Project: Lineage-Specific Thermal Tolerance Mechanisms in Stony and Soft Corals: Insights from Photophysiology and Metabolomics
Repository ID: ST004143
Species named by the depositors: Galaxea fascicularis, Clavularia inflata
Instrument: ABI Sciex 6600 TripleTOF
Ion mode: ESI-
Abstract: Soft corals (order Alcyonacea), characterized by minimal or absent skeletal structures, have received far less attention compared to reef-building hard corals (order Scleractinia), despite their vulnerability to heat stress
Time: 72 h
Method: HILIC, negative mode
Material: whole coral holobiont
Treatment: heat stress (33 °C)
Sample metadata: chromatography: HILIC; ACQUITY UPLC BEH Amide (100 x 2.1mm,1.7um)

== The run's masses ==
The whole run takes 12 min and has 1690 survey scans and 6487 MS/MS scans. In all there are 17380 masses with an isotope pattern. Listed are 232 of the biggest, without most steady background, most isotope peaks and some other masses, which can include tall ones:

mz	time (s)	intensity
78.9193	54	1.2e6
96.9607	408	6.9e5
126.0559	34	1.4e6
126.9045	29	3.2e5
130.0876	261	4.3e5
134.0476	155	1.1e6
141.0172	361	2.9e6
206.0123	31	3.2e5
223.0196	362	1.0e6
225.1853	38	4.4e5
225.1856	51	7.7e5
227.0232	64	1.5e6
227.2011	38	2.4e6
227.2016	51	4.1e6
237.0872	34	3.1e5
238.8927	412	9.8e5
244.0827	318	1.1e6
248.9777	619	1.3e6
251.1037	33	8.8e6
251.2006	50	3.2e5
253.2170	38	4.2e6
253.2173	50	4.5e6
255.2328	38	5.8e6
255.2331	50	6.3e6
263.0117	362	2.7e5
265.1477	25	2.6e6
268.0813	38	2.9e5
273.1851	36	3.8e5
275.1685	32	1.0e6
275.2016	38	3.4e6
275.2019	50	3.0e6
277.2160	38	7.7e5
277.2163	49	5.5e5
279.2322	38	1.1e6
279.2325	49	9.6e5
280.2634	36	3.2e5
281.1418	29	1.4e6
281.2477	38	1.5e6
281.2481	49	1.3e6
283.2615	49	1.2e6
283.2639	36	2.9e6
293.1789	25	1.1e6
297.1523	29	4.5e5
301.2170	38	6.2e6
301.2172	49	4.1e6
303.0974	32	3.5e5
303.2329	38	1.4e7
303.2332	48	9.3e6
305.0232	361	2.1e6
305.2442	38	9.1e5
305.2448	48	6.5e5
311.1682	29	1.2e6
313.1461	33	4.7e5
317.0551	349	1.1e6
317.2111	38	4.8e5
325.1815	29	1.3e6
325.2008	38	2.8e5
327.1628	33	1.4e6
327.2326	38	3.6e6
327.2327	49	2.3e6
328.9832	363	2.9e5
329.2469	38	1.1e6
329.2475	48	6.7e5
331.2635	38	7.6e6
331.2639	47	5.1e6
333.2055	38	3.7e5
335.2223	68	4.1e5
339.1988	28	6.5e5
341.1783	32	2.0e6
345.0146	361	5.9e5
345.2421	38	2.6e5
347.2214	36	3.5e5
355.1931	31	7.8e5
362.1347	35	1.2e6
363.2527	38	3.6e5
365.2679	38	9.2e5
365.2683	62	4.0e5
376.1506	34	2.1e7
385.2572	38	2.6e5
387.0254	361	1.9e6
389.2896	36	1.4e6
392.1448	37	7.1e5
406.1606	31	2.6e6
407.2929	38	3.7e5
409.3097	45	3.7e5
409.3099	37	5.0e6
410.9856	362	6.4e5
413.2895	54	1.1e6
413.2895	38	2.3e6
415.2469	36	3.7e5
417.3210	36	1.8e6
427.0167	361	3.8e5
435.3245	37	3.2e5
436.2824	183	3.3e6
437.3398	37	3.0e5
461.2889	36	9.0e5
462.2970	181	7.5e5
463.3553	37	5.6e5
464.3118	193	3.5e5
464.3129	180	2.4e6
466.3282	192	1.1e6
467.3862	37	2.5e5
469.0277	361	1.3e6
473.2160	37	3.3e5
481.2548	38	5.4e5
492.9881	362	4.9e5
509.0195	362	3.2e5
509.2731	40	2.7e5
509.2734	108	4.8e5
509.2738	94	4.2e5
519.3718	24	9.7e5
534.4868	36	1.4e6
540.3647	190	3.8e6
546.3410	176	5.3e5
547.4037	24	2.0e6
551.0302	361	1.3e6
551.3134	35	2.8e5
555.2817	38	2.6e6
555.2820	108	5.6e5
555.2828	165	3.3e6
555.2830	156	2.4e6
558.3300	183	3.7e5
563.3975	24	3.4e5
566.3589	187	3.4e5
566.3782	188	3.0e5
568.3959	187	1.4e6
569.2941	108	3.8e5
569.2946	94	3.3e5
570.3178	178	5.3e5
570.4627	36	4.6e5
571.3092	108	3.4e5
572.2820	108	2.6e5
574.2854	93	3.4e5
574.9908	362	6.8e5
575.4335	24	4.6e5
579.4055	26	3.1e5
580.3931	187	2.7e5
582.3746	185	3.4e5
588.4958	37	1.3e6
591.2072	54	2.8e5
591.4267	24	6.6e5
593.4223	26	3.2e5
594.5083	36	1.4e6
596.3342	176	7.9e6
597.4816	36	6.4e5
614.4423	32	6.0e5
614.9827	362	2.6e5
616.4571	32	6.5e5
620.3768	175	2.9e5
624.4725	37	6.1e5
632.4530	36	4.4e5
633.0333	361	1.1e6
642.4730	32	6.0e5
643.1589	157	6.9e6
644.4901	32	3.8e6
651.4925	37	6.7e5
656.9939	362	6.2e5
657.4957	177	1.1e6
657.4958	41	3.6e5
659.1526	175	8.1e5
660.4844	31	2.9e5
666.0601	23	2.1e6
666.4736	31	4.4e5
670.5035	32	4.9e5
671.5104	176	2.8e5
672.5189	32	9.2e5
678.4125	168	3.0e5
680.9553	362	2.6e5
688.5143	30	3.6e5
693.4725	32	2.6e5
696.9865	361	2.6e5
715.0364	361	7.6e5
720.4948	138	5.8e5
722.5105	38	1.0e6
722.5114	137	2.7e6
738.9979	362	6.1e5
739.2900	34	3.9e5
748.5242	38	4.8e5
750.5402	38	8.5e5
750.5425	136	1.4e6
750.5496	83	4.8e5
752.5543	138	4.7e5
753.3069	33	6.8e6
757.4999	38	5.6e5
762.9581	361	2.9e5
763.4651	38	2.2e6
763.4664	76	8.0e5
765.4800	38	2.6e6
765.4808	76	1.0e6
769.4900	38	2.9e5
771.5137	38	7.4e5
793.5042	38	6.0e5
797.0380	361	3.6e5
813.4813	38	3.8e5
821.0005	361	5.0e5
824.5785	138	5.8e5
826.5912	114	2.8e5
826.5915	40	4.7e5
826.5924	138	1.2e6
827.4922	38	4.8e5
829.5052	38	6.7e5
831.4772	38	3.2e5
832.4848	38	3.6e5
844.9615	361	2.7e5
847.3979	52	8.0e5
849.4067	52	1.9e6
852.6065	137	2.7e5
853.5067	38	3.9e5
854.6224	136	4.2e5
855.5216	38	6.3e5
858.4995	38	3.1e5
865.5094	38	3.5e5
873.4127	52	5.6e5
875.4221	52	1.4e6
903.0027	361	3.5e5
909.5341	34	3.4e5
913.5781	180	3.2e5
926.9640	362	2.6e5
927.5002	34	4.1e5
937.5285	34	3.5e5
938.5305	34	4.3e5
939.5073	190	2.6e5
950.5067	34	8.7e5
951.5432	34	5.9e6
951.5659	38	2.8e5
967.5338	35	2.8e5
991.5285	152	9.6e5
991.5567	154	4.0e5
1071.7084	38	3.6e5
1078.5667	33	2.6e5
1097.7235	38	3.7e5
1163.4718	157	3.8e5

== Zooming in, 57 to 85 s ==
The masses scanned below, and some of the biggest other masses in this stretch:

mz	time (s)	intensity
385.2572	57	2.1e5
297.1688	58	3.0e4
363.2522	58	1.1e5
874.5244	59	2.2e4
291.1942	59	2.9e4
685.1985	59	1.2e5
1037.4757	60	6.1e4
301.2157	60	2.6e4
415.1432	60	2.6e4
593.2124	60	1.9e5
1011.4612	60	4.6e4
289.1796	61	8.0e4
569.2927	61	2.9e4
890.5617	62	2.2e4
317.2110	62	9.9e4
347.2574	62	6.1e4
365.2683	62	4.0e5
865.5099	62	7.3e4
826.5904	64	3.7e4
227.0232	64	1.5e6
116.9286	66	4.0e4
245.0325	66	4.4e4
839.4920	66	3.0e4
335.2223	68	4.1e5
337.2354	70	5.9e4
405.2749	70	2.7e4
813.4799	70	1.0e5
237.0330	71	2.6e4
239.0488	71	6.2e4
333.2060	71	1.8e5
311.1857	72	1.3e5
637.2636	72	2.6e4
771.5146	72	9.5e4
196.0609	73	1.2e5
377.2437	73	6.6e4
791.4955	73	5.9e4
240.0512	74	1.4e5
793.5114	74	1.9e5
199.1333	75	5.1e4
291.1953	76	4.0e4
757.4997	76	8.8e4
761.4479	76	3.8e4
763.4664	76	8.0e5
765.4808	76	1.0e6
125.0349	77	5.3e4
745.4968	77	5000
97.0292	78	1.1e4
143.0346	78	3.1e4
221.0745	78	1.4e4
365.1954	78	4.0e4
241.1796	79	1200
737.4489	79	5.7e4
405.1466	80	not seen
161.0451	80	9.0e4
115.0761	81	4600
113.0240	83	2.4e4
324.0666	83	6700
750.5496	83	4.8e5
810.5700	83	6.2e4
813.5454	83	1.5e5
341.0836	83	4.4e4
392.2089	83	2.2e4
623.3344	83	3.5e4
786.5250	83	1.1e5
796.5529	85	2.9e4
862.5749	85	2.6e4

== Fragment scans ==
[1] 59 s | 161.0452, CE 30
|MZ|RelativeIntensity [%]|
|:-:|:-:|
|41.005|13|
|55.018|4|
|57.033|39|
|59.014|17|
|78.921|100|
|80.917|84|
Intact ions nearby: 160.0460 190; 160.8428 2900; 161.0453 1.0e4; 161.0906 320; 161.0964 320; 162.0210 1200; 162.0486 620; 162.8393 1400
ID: Likely formula C6H10O5 ([M-H]-, ion C6H9O5-). Much of the strong signal is not assigned to this ion.

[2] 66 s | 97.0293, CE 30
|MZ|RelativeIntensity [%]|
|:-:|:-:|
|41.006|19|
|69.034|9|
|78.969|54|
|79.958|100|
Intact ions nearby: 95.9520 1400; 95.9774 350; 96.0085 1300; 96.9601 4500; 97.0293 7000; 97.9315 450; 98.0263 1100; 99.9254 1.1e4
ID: The ion is C5H5O2-. Possibly formed in the source. Much of the strong signal is not assigned to this ion.

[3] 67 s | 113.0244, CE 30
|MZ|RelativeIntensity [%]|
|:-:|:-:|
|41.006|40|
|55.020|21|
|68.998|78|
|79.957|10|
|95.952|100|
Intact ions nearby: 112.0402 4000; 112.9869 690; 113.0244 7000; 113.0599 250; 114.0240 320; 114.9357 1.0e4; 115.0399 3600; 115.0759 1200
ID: The ion is C5H5O3-. Much of the strong signal is not assigned to this ion.

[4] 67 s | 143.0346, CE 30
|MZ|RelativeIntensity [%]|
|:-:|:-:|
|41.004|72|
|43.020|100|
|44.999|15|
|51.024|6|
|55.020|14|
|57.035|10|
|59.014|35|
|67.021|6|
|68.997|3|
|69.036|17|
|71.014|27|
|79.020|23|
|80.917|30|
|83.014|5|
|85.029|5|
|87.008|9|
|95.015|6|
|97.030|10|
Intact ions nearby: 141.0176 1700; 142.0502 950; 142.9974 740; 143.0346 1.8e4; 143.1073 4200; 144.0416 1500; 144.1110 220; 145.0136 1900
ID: The ion is C6H7O4-. Confidence 1.00.
Peaks:
- 41.004 C2HO-
- 43.020 C2H3O-
- 44.999 CHO2- (loss of C5H6O2)
- 51.024 C4H3- (loss of C2H4O4)
- 55.020 C3H3O- (loss of C3H4O3)
- 57.035 C3H5O- (loss of C3H2O3)
- 59.014 C2H3O2- (loss of C4H4O2)
- 69.036 C4H5O- (loss of C2H2O3)
- 71.014 C3H3O2- (loss of C3H4O2)
- 79.020 C5H3O- (loss of CH2O2 + H2O)
- 83.014 C4H3O2- (loss of C2H4O2)
- 85.029 C4H5O2- (loss of C2H2O2)
- 87.008 C3H3O3- (loss of C3H4O)
- 95.015 C5H3O2- (loss of CH4O2)
- 97.030 C5H5O2- (loss of CH2O2)

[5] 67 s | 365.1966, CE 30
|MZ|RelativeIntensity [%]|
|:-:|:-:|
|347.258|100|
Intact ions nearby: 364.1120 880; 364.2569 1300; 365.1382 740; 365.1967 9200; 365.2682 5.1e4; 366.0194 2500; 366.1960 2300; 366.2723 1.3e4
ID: Best ion formula, uncertain: C20H29O6-. This ion alone may not settle the call. Much of the strong signal is not assigned to this ion. The spectrum may be mixed.

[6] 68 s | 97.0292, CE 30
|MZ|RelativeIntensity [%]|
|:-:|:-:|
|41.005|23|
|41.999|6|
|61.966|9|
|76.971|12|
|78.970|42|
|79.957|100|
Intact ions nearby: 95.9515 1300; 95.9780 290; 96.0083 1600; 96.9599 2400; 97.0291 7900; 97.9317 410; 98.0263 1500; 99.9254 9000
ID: Best ion formula, uncertain: C5H5O2-. Much of the strong signal is not assigned to this ion.

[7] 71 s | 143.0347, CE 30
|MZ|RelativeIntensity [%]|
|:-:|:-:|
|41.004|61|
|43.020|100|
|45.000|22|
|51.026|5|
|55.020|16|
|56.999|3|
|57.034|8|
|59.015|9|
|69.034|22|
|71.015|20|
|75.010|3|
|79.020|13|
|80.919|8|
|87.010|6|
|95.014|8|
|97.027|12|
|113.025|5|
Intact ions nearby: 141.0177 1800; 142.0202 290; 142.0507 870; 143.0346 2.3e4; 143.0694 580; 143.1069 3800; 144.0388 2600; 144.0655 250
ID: The ion is C6H7O4-. Confidence 1.00.
Peaks:
- 41.004 C2HO-
- 43.020 C2H3O-
- 45.000 CHO2- (loss of C5H6O2)
- 55.020 C3H3O- (loss of C3H4O3)
- 57.034 C3H5O- (loss of C3H2O3)
- 59.015 C2H3O2- (loss of C4H4O2)
- 69.034 C4H5O- (loss of C2H2O3)
- 71.015 C3H3O2- (loss of C3H4O2)
- 79.020 C5H3O- (loss of CH2O2 + H2O)
- 87.010 C3H3O3- (loss of C3H4O)
- 95.014 C5H3O2- (loss of CH4O2)
- 113.025 C5H5O3- (loss of CH2O)

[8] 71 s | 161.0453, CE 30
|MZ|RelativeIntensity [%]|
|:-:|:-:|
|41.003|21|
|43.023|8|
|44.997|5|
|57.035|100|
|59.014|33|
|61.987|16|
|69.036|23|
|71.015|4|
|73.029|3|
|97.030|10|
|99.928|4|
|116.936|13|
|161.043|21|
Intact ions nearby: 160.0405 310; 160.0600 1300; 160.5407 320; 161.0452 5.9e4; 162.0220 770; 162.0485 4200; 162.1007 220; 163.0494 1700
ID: The ion is C6H9O5-. Confidence 1.00.
Peaks:
- 41.003 C2HO-
- 44.997 CHO2-
- 57.035 C3H5O-
- 59.014 C2H3O2-
- 69.036 C4H5O- (loss of C2H4O4)
- 71.015 C3H3O2- (loss of C3H6O3)
- 97.030 C5H5O2- (loss of CH2O2 + H2O)

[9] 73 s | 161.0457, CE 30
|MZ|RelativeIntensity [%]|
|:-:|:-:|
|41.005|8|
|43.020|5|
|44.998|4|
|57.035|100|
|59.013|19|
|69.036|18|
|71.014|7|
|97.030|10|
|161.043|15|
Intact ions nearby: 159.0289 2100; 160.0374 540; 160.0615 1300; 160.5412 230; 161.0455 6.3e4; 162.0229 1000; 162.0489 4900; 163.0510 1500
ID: Likely formula C6H10O5 ([M-H]-, ion C6H9O5-). Confidence 0.89.
Peaks:
- 41.005 C2HO-
- 43.020 C2H3O-
- 44.998 CHO2-
- 57.035 C3H5O-
- 59.013 C2H3O2-
- 69.036 C4H5O- (loss of C2H4O4)
- 71.014 C3H3O2- (loss of C3H6O3)
- 97.030 C5H5O2- (loss of CH2O2 + H2O)
Possible structures for C6H10O5 [M-H]- (probability):
- 0.07 5,6-dihydroxy-2-oxohexanoic acid, O=C(O)C(=O)CCC(O)CO
- 0.04 1,6-anhydro-b-glucose, OC1C2COC(O2)C(O)C1O
- 0.03 3-hydroxy-5-(hydroxymethyl)oxolane-3-carboxylic acid, O=C(O)C1(O)COC(CO)C1
- 0.86 not listed

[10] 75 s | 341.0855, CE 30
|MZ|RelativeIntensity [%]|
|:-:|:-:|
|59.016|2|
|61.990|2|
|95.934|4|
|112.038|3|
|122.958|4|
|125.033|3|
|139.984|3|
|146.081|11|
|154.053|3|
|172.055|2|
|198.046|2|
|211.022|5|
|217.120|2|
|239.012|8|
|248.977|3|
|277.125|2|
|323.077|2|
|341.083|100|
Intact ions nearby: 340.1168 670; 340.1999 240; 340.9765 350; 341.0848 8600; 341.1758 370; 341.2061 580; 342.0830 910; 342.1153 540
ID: The ion is C11H21N2O6S2-. Confidence 0.96. Class: Carboxylic acids and derivatives. This scan alone may not settle the call.
Peaks:
- 122.958 C2H3O2S2-
- 139.984 C2H6NO2S2-
- 146.081 C6H12NO3-
- 198.046 C5H12NO5S-
- 211.022 C5H11N2O3S2-
- 217.120 C9H17N2O4-
- 277.125 C11H21N2O4S- (loss of O2S)
- 323.077 C11H19N2O5S2- (loss of H2O)
- 341.083 C11H21N2O6S2- precursor

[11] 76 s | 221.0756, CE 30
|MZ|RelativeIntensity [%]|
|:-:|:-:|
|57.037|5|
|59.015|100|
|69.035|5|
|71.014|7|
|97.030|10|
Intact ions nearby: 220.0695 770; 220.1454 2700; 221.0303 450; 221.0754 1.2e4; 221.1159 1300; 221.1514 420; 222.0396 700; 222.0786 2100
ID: Fragments with one fitting formula: 71.014 C3H3O2-. Tentative formulas, best first: C7H13N2O6- 0.22. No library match.

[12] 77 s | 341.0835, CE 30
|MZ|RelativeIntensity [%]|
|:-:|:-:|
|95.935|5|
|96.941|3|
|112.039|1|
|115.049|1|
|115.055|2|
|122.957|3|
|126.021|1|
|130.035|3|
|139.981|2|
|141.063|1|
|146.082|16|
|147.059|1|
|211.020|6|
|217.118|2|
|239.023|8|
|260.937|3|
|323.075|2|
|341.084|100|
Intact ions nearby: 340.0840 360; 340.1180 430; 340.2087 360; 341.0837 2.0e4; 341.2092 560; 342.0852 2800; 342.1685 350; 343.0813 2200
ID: Likely formula C11H22N2O6S2 ([M-H]-, ion C11H21N2O6S2-). Confidence 0.96. Class: Carboxylic acids and derivatives.
Peaks:
- 96.941 HO2S2-
- 112.039 C5H6NO2-
- 115.055 C9H7-
- 122.957 C2H3O2S2-
- 130.035 C5H8NOS-
- 146.082 C6H12NO3-
- 147.059 C5H11N2OS-
- 217.118 C9H17N2O4-
- 323.075 C11H19N2O5S2- (loss of H2O)
- 341.084 C11H21N2O6S2- precursor
Possible structures for C11H22N2O6S2 [M-H]- (probability):
- 0.12 CC(C)(CO)C(O)C(=O)NCCC(=O)NCCS(=O)(=O)S (in silico)
- 0.88 not listed

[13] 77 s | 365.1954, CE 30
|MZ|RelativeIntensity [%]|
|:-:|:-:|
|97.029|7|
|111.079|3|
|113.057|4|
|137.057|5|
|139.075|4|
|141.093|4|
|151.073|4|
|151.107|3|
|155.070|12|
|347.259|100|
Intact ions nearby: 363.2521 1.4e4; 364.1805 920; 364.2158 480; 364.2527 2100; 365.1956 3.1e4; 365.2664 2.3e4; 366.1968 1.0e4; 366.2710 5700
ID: Best ion formula, uncertain: C20H29O6-. This ion alone may not settle the call. Much of the strong signal is not assigned to this ion.

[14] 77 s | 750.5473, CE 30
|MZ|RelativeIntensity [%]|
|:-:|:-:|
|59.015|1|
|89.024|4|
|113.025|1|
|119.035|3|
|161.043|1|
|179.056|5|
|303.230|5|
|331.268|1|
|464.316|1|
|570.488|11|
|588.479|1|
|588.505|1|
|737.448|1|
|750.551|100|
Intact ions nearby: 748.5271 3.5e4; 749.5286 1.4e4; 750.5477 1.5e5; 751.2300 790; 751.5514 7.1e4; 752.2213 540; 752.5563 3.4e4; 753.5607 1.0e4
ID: Best ion formula, uncertain: C43H76NO9-. This ion alone may not settle the call. Confidence 0.69.
Peaks:
- 59.015 C2H3O2-
- 89.024 C3H5O3-
- 113.025 C5H5O3-
- 119.035 C4H7O4-
- 179.056 C6H11O6-
- 303.230 C20H31O2-
- 331.268 C22H35O2-
- 570.488 C37H64NO3-
- 588.505 C37H66NO4-
- 750.551 C43H76NO9- precursor

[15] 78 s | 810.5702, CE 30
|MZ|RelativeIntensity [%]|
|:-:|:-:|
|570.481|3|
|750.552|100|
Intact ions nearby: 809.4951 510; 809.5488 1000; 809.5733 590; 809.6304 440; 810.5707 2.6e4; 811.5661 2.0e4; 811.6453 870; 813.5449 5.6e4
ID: Appears at about the same time as scan 14, and the two masses fit one molecule, C43H77NO9, as [M-H]- there and [M+CH3COO]- here. So this ion is probably C45H80NO11-.
Peaks:
- 750.552 C43H76NO9- (loss of C2H4O2)

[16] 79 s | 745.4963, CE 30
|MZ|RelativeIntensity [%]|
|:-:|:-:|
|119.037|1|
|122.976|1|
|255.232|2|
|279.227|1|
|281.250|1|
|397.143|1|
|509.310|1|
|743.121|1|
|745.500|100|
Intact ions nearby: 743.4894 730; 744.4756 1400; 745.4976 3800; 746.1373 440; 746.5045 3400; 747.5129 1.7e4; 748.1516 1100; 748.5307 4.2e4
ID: Likely formula C40H75O10P ([M-H]-, ion C40H74O10P-). Confidence 0.90. Class: Glycerophospholipids.
Peaks:
- 119.037 C4H7O4-
- 255.232 C16H31O2-
- 281.250 C18H33O2-
- 745.500 C40H74O10P- precursor

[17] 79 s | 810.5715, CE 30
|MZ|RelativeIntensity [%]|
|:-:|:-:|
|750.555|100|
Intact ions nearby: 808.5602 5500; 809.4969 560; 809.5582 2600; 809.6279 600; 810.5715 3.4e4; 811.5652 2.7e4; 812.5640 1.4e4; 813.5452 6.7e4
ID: Elutes with scan 14, and together they fit one molecule, C43H77NO9, as [M-H]- there and [M+CH3COO]- here. That would make the ion C45H80NO11-.
Peaks:
- 750.555 C43H76NO9- (loss of C2H4O2)

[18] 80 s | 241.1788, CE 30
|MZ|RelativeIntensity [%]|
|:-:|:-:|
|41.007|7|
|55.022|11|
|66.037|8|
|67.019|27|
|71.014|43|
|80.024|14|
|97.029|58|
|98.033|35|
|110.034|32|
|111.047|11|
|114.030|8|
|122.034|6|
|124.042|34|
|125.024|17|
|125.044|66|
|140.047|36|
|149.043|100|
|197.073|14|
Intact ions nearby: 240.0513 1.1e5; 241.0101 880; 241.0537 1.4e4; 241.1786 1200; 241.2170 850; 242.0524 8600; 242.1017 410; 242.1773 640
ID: Fragments with one fitting formula: 110.034 C4H4N3O-, 80.024 C3H2N3-, 71.014 C3H3O2-. Formula: undetermined. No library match. The spectrum may be mixed.

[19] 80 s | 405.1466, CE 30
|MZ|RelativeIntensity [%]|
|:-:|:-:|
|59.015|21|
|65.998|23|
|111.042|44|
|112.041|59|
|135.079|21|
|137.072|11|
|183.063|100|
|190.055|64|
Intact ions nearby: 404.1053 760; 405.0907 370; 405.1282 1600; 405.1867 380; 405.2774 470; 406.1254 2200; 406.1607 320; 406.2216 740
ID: Fragments with one fitting formula: 59.015 C2H3O2-. Tentative formulas, best first: C16H25N2O10- 0.17. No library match.

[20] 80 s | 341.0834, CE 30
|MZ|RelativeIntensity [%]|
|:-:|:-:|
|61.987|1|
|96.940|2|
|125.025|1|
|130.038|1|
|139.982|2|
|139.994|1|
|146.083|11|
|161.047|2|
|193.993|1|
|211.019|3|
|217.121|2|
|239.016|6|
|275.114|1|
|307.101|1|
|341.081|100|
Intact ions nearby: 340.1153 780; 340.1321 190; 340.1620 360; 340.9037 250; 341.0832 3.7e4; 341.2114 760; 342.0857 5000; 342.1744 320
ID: Likely formula C11H22N2O6S2 ([M-H]-, ion C11H21N2O6S2-). Confidence 0.94.
Peaks:
- 125.025 C6H5O3-
- 146.083 C6H12NO3-
- 217.121 C9H17N2O4-
- 239.016 C6H11N2O4S2-
- 341.081 C11H21N2O6S2- precursor
Possible structures for C11H22N2O6S2 [M-H]- (probability):
- 0.12 CC(C)(CO)C(O)C(=O)NCCC(=O)NCCS(=O)(=O)S (in silico)
- 0.88 not listed

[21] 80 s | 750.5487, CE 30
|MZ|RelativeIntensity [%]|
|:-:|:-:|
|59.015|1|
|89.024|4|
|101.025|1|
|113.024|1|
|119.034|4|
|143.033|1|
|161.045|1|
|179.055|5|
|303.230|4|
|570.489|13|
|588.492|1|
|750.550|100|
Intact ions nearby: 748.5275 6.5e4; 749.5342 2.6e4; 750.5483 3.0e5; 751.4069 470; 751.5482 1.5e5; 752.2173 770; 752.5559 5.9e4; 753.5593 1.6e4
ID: Appears at about the same time as scan 15, and together they fit one molecule, C43H77NO9, as [M+CH3COO]- there and [M-H]- here. The ion is then C43H76NO9-.
Peaks:
- 59.015 C2H3O2-
- 89.024 C3H5O3-
- 101.025 C4H5O3-
- 113.024 C5H5O3-
- 119.034 C4H7O4-
- 161.045 C6H9O5-
- 179.055 C6H11O6-
- 303.230 C20H31O2-
- 570.489 C37H64NO3-
- 750.550 C43H76NO9- precursor

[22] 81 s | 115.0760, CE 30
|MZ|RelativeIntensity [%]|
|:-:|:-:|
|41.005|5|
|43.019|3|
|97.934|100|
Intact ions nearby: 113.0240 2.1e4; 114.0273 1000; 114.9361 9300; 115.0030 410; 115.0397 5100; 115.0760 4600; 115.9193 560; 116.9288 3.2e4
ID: The ion is C6H11O2-. Much of the strong signal is not assigned to this ion. The spectrum may be mixed.

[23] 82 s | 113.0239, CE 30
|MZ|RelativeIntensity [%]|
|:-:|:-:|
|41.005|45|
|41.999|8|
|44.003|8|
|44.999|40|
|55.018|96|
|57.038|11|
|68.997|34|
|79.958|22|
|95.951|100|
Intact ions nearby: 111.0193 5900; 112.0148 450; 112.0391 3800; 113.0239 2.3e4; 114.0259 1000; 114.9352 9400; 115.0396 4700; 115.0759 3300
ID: Likely formula C5H6O3 ([M-H]-, ion C5H5O3-). Confidence 0.92.
Peaks:
- 41.005 C2HO- (loss of C3H4O2)
- 44.999 CHO2- (loss of C4H4O)
- 55.018 C3H3O- (loss of C2H2O2)
- 68.997 C3HO2- (loss of C2H4O)
Possible structures for C5H6O3 [M-H]- (probability):
- 0.24 CC1=C(O)C(=O)CO1
- 0.22 2,3-dihydroxy-4-methylcyclobut-2-en-1-one, CC1C(=O)C(O)=C1O
- 0.06 3-hydroxy-4-methyl-2H-furan-5-one, CC1=C(O)COC1=O
- 0.03 O=C1C=CC(CO)O1
- 0.45 not listed

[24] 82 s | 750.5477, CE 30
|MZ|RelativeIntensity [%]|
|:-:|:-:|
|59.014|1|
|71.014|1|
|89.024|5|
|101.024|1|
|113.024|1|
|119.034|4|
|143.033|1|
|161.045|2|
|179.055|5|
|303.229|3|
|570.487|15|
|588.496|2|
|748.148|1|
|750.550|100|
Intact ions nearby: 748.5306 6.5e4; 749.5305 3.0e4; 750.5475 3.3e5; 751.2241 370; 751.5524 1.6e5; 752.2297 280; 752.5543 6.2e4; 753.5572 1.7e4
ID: Elutes with scan 15, and the two masses fit one molecule, C43H77NO9, as [M+CH3COO]- there and [M-H]- here. So this ion is probably C43H76NO9-.
Peaks:
- 59.014 C2H3O2-
- 71.014 C3H3O2-
- 89.024 C3H5O3-
- 101.024 C4H5O3-
- 113.024 C5H5O3-
- 119.034 C4H7O4-
- 143.033 C6H7O4-
- 161.045 C6H9O5-
- 179.055 C6H11O6-
- 303.229 C20H31O2-
- 570.487 C37H64NO3-
- 588.496 C37H66NO4-
- 750.550 C43H76NO9- precursor

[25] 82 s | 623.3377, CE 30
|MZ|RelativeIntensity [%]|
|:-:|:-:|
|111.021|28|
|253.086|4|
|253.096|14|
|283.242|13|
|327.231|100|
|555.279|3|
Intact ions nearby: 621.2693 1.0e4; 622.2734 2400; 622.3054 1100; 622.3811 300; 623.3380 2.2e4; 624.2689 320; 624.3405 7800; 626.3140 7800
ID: Tentative formulas, best first: C28H51N2O13- 0.08. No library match.

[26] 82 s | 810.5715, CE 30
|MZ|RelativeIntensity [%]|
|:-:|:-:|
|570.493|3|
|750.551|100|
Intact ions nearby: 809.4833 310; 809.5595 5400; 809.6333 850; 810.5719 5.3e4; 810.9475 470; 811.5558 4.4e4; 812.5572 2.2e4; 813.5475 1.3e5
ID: Comes out with scan 14, and together they fit one molecule, C43H77NO9, as [M-H]- there and [M+CH3COO]- here. That would make the ion C45H80NO11-.
Peaks:
- 750.551 C43H76NO9- (loss of C2H4O2)

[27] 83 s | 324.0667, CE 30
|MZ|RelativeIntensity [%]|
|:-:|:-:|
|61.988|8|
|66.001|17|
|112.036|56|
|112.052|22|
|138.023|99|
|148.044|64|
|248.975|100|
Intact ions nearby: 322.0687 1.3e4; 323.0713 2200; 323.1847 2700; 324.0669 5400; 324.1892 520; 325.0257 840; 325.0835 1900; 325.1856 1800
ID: Tentative formulas, best first: C13H14N3O5S- 0.23. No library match.

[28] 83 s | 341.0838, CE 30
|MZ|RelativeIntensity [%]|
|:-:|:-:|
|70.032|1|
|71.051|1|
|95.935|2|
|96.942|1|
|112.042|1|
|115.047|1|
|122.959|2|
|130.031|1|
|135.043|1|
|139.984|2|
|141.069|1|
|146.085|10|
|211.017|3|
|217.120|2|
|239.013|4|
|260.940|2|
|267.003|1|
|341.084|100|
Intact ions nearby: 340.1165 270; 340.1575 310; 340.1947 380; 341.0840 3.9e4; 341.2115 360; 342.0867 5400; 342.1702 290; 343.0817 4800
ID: Likely formula C11H22N2O6S2 ([M-H]-, ion C11H21N2O6S2-). Confidence 0.97.
Peaks:
- 71.051 C4H7O-
- 96.942 HO2S2-
- 112.042 C5H6NO2-
- 122.959 C2H3O2S2-
- 135.043 C8H7O2-
- 139.984 C2H6NO2S2-
- 141.069 C11H9-
- 211.017 C8H7N2O3S-
- 217.120 C9H17N2O4-
- 341.084 C11H21N2O6S2- precursor
Possible structures for C11H22N2O6S2 [M-H]- (probability):
- 0.12 CC(C)(CO)C(O)C(=O)NCCC(=O)NCCS(=O)(=O)S (in silico)
- 0.88 not listed

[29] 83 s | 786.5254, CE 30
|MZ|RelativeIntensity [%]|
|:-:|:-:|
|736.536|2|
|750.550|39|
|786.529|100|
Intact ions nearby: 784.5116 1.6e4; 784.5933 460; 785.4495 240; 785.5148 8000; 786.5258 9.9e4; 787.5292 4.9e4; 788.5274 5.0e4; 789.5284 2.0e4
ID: Appears at about the same time as scan 15, and the two masses fit one molecule, C43H77NO9, as [M+CH3COO]- there and [M+Cl]- here. So this ion is probably C43H77ClNO9-.
Peaks:
- 750.550 C43H76NO9- (loss of HCl)
- 786.529 C43H77ClNO9- precursor

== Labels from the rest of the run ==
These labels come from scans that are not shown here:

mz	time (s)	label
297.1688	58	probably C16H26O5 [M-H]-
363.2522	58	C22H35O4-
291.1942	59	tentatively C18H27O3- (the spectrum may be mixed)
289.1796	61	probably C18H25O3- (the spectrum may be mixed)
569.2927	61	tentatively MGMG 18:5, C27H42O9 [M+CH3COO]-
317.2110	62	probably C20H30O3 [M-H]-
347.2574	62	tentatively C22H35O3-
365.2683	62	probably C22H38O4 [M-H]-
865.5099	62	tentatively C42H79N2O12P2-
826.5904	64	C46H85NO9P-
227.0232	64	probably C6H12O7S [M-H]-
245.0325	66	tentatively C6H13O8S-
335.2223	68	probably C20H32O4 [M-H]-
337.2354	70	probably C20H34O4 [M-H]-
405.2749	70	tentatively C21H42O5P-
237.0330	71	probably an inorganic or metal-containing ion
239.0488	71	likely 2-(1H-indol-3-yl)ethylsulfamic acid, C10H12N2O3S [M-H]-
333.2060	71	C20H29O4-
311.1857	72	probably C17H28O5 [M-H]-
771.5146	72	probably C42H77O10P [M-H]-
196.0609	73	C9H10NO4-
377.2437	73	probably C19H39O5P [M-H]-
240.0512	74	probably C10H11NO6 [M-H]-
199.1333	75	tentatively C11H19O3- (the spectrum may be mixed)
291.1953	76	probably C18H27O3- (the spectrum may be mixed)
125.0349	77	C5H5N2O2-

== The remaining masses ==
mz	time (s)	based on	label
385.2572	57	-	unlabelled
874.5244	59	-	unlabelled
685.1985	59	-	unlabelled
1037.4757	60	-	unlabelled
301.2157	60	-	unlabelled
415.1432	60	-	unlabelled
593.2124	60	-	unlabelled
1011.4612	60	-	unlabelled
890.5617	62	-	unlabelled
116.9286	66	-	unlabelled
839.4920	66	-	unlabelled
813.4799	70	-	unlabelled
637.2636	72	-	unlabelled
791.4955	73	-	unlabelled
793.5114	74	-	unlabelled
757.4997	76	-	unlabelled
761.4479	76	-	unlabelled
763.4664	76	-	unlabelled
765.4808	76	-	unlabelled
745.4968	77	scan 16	probably C40H75O10P [M-H]-
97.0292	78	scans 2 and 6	probably C5H5O2- (the spectrum may be mixed)
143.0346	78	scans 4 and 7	C6H7O4-
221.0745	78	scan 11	unlabelled
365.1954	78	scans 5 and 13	tentatively C20H29O6- (the spectrum may be mixed)
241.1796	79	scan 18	unlabelled
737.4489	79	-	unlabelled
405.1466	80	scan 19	unlabelled
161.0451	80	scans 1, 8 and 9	probably C6H10O5 [M-H]- (the spectrum may be mixed)
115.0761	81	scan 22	probably C6H11O2- (the spectrum may be mixed)
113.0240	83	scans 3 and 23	probably C5H6O3 [M-H]-
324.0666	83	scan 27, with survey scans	probably an isotope peak of 322.0684
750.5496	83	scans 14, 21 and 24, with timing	probably [M-H]- of the molecule that gives 810.5700 (C43H77NO9)
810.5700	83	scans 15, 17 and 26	probably C43H77NO9 [M+CH3COO]-
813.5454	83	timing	probably [M+NO3]- of the molecule that gives 810.5700 (C43H77NO9)
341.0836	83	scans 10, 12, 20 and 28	probably C11H22N2O6S2 [M-H]-
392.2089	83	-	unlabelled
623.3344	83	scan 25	unlabelled
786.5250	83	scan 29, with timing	probably [M+Cl]- of the molecule that gives 810.5700 (C43H77NO9)
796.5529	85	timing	probably [M+HCOO]- of the molecule that gives 810.5700 (C43H77NO9)
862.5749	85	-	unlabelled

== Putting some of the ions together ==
- At 83 s, 5 masses probably come from one molecule, C43H77NO9: 810.5700 [M+CH3COO]-, 750.5496 [M-H]-, 796.5529 [M+HCOO]-, 786.5250 [M+Cl]- and 813.5454 [M+NO3]-.